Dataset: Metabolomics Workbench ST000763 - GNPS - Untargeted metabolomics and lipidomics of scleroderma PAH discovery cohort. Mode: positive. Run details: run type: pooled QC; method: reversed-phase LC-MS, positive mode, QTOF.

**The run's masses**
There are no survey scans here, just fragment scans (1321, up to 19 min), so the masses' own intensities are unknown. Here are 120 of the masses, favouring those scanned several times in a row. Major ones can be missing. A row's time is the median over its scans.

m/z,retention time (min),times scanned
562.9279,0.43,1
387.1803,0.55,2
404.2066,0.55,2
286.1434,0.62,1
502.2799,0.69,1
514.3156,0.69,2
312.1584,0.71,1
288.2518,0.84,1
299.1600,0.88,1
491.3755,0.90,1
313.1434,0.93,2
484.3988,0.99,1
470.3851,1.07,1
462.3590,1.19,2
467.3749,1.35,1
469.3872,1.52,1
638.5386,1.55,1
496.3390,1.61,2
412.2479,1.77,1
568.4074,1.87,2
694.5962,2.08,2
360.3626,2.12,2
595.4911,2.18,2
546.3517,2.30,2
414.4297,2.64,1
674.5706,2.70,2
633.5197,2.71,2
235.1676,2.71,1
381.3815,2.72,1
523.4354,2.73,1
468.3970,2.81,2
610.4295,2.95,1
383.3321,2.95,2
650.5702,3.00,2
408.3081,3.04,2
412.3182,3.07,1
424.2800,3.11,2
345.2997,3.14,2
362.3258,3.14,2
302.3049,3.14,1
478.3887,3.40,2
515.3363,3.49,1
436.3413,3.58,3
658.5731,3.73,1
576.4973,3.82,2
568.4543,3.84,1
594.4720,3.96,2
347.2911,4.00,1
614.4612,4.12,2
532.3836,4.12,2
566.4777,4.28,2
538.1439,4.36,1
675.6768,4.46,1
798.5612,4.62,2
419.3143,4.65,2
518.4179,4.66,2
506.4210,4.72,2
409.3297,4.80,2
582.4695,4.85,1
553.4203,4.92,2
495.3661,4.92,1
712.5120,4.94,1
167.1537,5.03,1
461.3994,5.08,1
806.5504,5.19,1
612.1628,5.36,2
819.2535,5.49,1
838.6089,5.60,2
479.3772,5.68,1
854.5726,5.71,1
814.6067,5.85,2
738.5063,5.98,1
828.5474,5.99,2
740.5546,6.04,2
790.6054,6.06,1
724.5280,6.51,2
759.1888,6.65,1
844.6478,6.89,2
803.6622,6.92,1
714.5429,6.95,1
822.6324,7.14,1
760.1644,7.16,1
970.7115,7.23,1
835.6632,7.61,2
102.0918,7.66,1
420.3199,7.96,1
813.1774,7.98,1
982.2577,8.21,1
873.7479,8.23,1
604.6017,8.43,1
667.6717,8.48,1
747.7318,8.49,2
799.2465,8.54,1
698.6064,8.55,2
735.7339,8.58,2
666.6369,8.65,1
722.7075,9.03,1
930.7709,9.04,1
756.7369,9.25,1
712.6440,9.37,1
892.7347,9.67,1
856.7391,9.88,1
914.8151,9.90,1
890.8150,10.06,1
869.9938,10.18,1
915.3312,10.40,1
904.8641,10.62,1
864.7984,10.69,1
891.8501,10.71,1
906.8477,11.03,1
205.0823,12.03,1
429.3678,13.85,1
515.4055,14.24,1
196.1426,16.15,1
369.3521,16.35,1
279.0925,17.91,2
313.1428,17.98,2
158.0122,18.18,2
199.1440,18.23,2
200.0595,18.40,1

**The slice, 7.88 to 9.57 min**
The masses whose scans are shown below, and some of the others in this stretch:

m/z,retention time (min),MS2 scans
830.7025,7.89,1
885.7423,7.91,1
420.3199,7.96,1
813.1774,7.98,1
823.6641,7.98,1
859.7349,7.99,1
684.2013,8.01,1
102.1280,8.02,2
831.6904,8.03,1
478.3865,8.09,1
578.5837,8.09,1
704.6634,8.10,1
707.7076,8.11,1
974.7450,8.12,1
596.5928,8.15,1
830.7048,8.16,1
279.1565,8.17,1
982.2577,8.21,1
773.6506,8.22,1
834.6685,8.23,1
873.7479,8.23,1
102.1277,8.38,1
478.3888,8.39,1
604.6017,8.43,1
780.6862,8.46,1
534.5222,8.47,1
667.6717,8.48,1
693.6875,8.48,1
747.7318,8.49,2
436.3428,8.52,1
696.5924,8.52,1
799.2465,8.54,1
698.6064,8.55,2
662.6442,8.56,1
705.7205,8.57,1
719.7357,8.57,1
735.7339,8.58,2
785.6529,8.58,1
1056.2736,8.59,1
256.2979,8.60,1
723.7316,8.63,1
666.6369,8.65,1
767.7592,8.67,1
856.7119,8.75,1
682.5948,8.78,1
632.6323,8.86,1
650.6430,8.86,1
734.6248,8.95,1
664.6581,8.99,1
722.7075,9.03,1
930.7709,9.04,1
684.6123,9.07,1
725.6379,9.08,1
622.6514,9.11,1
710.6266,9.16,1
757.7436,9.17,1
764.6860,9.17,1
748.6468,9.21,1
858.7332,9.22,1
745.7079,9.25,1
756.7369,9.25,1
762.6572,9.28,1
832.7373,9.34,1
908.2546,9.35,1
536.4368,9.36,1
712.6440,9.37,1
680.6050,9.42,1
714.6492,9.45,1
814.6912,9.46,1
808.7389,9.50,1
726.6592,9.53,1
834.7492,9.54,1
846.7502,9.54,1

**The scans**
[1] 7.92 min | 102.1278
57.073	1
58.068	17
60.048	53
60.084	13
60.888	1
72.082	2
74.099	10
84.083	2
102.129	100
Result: Ion formula probably C6H16N+.

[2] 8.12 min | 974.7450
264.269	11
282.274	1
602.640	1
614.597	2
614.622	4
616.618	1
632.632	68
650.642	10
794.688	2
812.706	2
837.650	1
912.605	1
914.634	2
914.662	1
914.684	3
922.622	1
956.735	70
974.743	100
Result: [M+H]+ of C54H103NO13. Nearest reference: Hex2Cer 18:1;O2/24:0; the fit is partial. Compound class: dihexosylceramide.
Assigned peaks:
974.743 C54H104NO13+ (precursor)
794.688 C48H92NO7+
632.632 C42H82NO2+
614.622 C42H80NO+
264.269 C18H34N+

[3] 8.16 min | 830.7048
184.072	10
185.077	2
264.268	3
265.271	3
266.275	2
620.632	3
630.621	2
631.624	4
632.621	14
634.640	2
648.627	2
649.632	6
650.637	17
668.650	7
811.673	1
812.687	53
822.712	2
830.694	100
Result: Composition C48H96NO9+; not identified further. This scan alone may not settle the call.

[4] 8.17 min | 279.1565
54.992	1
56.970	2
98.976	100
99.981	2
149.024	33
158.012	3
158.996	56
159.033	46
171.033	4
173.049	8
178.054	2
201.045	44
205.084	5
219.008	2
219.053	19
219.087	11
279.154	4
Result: Likely calcium adduct ion: CaC10H27N2O4+.

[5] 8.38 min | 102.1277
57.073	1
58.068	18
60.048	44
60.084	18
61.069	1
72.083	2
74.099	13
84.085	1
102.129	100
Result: Ion formula probably C6H16N+.

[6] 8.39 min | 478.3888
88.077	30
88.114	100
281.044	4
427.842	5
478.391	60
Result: Ion formula probably C29H52NO4+. This scan alone may not settle the call.

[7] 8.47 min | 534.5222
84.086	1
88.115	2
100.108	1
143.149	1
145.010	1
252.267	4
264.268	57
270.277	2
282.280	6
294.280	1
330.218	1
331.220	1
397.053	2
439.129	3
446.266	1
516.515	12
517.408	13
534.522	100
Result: Lipid: Cer 18:1;O2/17:0 (C35H69NO3, [M+H-H2O]+).
Assigned peaks:
534.522 C35H68NO2+ (precursor)
516.515 C35H66NO+
282.280 C18H36NO+
264.268 C18H34N+

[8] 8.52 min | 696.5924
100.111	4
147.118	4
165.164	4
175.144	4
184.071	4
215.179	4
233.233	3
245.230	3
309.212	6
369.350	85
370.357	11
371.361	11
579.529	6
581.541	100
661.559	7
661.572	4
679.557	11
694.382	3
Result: Ion formula probably C45H78NO4+. The call may need more than this one scan.

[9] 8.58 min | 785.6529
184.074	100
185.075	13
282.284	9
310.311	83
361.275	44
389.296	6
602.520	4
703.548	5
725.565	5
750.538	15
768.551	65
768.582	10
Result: Level 3: SM 40:2;O2 | C45H89N2O6P | [M+H]+. Only the total of carbons and double bonds is known.
Assigned peaks:
361.275 C23H37O3+
310.311 C20H40NO+
184.074 C5H15NO4P+

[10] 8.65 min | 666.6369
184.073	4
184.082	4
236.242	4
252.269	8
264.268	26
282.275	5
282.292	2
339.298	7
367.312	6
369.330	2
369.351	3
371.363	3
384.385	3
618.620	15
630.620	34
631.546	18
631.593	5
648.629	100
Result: Lipid Cer 42:1;O3 (C42H83NO4, [M+H]+); chains and positions are not fixed.
Assigned peaks:
648.629 C42H82NO3+
630.620 C42H80NO2+
618.620 C41H80NO2+
264.268 C18H34N+
252.269 C17H34N+

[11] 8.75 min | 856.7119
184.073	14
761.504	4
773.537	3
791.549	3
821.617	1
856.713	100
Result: ether phosphatidylcholine; PC O-42:2; C50H98NO7P; [M+H]+.
Assigned peaks:
856.713 C50H99NO7P+ (precursor)
184.073 C5H15NO4P+

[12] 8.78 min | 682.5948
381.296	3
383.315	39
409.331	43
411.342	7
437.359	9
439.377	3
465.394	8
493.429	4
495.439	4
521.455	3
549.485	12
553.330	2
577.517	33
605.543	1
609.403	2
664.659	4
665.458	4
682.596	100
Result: [M+NH4]+ of TG 38:1, C41H76O6 (rule-based lipid annotation).
Assigned peaks:
682.596 C41H80NO6+ (precursor)
493.429 C31H57O4+
465.394 C29H53O4+
439.377 C27H51O4+
409.331 C25H45O4+
383.315 C23H43O4+

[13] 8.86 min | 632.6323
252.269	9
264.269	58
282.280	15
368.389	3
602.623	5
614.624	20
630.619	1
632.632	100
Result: Composition C42H82NO2+; not identified further. Likely class: Sphingolipids.
Assigned peaks:
632.632 C42H82NO2+ (precursor)
614.624 C42H80NO+
602.623 C41H80NO+
368.389 C24H50NO+
282.280 C18H36NO+
264.269 C18H34N+
252.269 C17H34N+

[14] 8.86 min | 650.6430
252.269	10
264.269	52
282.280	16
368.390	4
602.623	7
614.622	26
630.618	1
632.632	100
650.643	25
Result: [M+H]+ of Cer 18:1;O2/24:0, C42H83NO3 (rule-based lipid annotation).
Assigned peaks:
650.643 C42H84NO3+ (precursor)
614.622 C42H80NO+
602.623 C41H80NO+
368.390 C24H50NO+
282.280 C18H36NO+
264.269 C18H34N+
252.269 C17H34N+

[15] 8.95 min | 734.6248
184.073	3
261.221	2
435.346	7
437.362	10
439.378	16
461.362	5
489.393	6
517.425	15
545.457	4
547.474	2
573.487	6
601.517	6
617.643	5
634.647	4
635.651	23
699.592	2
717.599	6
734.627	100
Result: triacylglycerol; TG 42:3; C45H80O6; [M+NH4]+.
Assigned peaks:
734.627 C45H84NO6+ (precursor)
699.592 C45H79O5+
601.517 C39H69O4+
573.487 C37H65O4+
547.474 C35H63O4+
545.457 C35H61O4+
517.425 C33H57O4+
489.393 C31H53O4+
461.362 C29H49O4+
439.378 C27H51O4+
437.362 C27H49O4+
435.346 C27H47O4+
261.221 C18H29O+

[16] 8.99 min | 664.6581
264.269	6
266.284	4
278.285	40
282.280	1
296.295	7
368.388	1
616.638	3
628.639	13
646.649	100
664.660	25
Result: Composition C43H86NO3+; not identified further. Likely class: Sphingolipids.
Assigned peaks:
664.660 C43H86NO3+ (precursor)
646.649 C43H84NO2+
628.639 C43H82NO+
296.295 C19H38NO+
278.285 C19H36N+
266.284 C18H36N+
264.269 C18H34N+

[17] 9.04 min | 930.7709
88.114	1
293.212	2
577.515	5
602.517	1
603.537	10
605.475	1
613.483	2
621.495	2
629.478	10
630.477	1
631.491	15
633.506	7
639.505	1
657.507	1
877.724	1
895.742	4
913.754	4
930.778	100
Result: Ion formula probably C57H104NO8+.
Assigned peaks:
930.778 C57H104NO8+ (precursor)
913.754 C57H101O8+
895.742 C57H99O7+
657.507 C41H69O6+
631.491 C39H67O6+
630.477 C38H64NO6+
629.478 C39H65O6+
621.495 C37H67NO6+•
613.483 C39H65O5+
603.537 C39H71O4+
602.517 C38H68NO4+
293.212 C18H29O3+

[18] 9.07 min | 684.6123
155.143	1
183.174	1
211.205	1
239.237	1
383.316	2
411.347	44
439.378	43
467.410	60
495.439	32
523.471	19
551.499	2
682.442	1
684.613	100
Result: Level 3: TG 38:0 | C41H78O6 | [M+NH4]+.
Assigned peaks:
684.613 C41H82NO6+ (precursor)
523.471 C33H63O4+
467.410 C29H55O4+
439.378 C27H51O4+
411.347 C25H47O4+
383.316 C23H43O4+

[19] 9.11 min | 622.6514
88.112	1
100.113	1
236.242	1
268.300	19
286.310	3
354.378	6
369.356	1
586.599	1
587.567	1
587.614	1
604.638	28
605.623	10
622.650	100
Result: C41H84NO2+; most likely C41H83NO2 as [M+H]+. No structure assigned. Likely class: Fatty Acyls.
Assigned peaks:
622.650 C41H84NO2+ (precursor)
605.623 C41H81O2+
604.638 C41H82NO+
286.310 C18H40NO+
268.300 C18H38N+
88.112 C5H14N+
Ranked candidates for C41H83NO2 [M+H]+:
CCCCCCCCCCCCCCCCCCCCCCC(=O)NC(C)C(O)CCCCCCCCCCCCCCC (in silico), p=19%
none of these, p=81%

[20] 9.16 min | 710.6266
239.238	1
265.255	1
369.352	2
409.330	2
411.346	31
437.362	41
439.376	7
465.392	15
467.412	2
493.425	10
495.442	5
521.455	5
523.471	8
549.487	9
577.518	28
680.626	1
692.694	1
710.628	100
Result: [M+NH4]+ of TG 40:1, C43H80O6 (rule-based lipid annotation).
Assigned peaks:
710.628 C43H84NO6+ (precursor)
577.518 C37H69O4+
549.487 C35H65O4+
523.471 C33H63O4+
521.455 C33H61O4+
495.442 C31H59O4+
493.425 C31H57O4+
465.392 C29H53O4+
437.362 C27H49O4+
411.346 C25H47O4+
409.330 C25H45O4+
369.352 C27H45+

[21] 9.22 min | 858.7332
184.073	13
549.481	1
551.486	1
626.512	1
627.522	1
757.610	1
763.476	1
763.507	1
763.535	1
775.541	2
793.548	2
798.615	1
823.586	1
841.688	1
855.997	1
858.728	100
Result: [M+H]+ of PC O-42:1, C50H100NO7P (rule-based lipid annotation). Only the total of carbons and double bonds is known.
Assigned peaks:
858.728 C50H101NO7P+ (precursor)
757.610 C44H86O7P+
626.512 C33H73NO7P+
184.073 C5H15NO4P+

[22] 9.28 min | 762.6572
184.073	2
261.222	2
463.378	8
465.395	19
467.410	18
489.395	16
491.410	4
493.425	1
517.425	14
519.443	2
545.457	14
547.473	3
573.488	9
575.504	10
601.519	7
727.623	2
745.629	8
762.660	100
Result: triacylglycerol; TG 44:3; C47H84O6; [M+NH4]+. Only the total of carbons and double bonds is known.
Assigned peaks:
762.660 C47H88NO6+ (precursor)
727.623 C47H83O5+
601.519 C39H69O4+
575.504 C37H67O4+
573.488 C37H65O4+
547.473 C35H63O4+
545.457 C35H61O4+
519.443 C33H59O4+
517.425 C33H57O4+
493.425 C31H57O4+
491.410 C31H55O4+
489.395 C31H53O4+
467.410 C29H55O4+
465.395 C29H53O4+
463.378 C29H51O4+
261.222 C18H29O+

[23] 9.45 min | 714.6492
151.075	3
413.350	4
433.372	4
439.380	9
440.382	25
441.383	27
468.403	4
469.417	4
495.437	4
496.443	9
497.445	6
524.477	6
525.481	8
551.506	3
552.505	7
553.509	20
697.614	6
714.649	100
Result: Ion formula probably C43H86NO6+. What was isolated is the M+2 isotope of that ion.

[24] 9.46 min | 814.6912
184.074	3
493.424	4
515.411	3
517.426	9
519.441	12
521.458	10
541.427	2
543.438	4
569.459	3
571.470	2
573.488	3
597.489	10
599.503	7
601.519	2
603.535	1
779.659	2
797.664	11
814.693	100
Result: Level 3: TG 48:5 | C51H88O6 | [M+NH4]+.
Assigned peaks:
814.693 C51H92NO6+ (precursor)
797.664 C51H89O6+
779.659 C51H87O5+
603.535 C39H71O4+
601.519 C39H69O4+
599.503 C39H67O4+
597.489 C39H65O4+
573.488 C37H65O4+
571.470 C37H63O4+
569.459 C37H61O4+
541.427 C35H57O4+
521.458 C33H61O4+
519.441 C33H59O4+
517.426 C33H57O4+
515.411 C33H55O4+
493.424 C31H57O4+

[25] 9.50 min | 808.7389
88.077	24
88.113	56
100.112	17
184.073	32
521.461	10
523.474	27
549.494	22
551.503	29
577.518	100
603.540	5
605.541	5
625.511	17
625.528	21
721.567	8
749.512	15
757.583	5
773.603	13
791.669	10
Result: The ion is best explained as C50H98NO6+.
Assigned peaks:
577.518 C37H69O4+
551.503 C35H67O4+
523.474 C33H63O4+
521.461 C33H61O4+
100.112 C6H14N+

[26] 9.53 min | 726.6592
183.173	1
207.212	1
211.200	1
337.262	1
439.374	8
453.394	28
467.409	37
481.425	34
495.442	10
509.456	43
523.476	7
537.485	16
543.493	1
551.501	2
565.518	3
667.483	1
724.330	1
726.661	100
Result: triacylglycerol; TG 41:0; C44H84O6; [M+NH4]+.
Assigned peaks:
726.661 C44H88NO6+ (precursor)
565.518 C36H69O4+
523.476 C33H63O4+
509.456 C32H61O4+
495.442 C31H59O4+
481.425 C30H57O4+
467.409 C29H55O4+
453.394 C28H53O4+

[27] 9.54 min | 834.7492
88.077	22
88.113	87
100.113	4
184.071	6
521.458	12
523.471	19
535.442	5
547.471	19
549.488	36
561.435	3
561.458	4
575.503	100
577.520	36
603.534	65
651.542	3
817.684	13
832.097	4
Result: Composition C52H100NO6+; not identified further. Likely class: Glycerolipids.
Assigned peaks:
603.534 C39H71O4+
577.520 C37H69O4+
575.503 C37H67O4+
549.488 C35H65O4+
547.471 C35H63O4+
523.471 C33H63O4+
521.458 C33H61O4+

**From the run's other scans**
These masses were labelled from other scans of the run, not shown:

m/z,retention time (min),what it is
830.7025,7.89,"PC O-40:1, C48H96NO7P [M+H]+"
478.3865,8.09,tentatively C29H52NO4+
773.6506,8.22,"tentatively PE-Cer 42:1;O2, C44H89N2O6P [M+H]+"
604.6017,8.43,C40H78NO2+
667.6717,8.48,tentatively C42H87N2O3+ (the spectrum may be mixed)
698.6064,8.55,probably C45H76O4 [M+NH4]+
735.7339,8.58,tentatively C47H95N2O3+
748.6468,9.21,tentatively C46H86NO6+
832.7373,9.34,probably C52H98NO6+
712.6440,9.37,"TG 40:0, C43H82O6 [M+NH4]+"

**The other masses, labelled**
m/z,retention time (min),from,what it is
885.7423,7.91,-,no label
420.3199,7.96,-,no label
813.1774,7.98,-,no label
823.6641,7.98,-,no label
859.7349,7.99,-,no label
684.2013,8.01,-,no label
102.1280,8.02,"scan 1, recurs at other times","tentatively C6H16N+ (perhaps background, or a peak's tail)"
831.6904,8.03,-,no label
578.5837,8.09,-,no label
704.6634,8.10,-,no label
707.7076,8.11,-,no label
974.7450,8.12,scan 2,"tentatively Hex2Cer 18:1;O2/24:0 or an isomer, C54H103NO13 [M+H]+"
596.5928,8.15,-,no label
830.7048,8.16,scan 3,probably C48H96NO9+
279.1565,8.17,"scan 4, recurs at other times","probably a calcium adduct ion (perhaps background, or a peak's tail)"
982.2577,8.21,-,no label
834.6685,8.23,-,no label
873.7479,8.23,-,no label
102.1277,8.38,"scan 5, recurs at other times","tentatively C6H16N+ (perhaps background, or a peak's tail)"
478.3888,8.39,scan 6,tentatively C29H52NO4+
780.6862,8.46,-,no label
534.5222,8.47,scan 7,"Cer 18:1;O2/17:0, C35H69NO3 [M+H-H2O]+"
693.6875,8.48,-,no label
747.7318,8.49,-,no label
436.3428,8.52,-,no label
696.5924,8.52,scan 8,tentatively C45H78NO4+
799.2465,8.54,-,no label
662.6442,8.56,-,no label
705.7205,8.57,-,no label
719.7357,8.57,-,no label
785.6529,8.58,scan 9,"SM 40:2;O2, C45H89N2O6P [M+H]+"
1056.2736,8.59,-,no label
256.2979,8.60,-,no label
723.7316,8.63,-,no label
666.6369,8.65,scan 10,"Cer 42:1;O3, C42H83NO4 [M+H]+"
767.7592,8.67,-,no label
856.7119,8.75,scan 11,"PC O-42:2, C50H98NO7P [M+H]+"
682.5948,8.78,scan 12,"TG 38:1, C41H76O6 [M+NH4]+"
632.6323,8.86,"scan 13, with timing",probably [M+H-H2O]+ of the molecule that gives 650.6430 (Cer 18:1;O2/24:0)
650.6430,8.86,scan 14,"Cer 18:1;O2/24:0, C42H83NO3 [M+H]+"
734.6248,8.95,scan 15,"TG 42:3, C45H80O6 [M+NH4]+"
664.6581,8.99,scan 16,C43H86NO3+
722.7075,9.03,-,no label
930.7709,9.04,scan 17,tentatively C57H104NO8+
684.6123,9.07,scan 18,"TG 38:0, C41H78O6 [M+NH4]+"
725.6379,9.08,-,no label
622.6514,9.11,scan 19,probably C41H83NO2 [M+H]+
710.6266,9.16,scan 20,"TG 40:1, C43H80O6 [M+NH4]+"
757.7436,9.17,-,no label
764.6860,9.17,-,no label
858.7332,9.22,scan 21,"PC O-42:1, C50H100NO7P [M+H]+"
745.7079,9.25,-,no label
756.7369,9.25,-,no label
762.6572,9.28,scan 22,"TG 44:3, C47H84O6 [M+NH4]+"
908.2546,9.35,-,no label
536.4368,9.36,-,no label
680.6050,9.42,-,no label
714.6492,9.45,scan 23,perhaps an isotope peak of C43H86NO6+
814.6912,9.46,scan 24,"TG 48:5, C51H88O6 [M+NH4]+"
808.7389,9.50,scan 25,C50H98NO6+
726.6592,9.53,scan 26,"TG 41:0, C44H84O6 [M+NH4]+"
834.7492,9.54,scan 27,C52H100NO6+
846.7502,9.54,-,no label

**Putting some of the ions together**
- At 8.86 min, 2 masses probably come from one molecule, Cer 18:1;O2/24:0 (C42H83NO3): 650.6430 [M+H]+ and 632.6323 [M+H-H2O]+.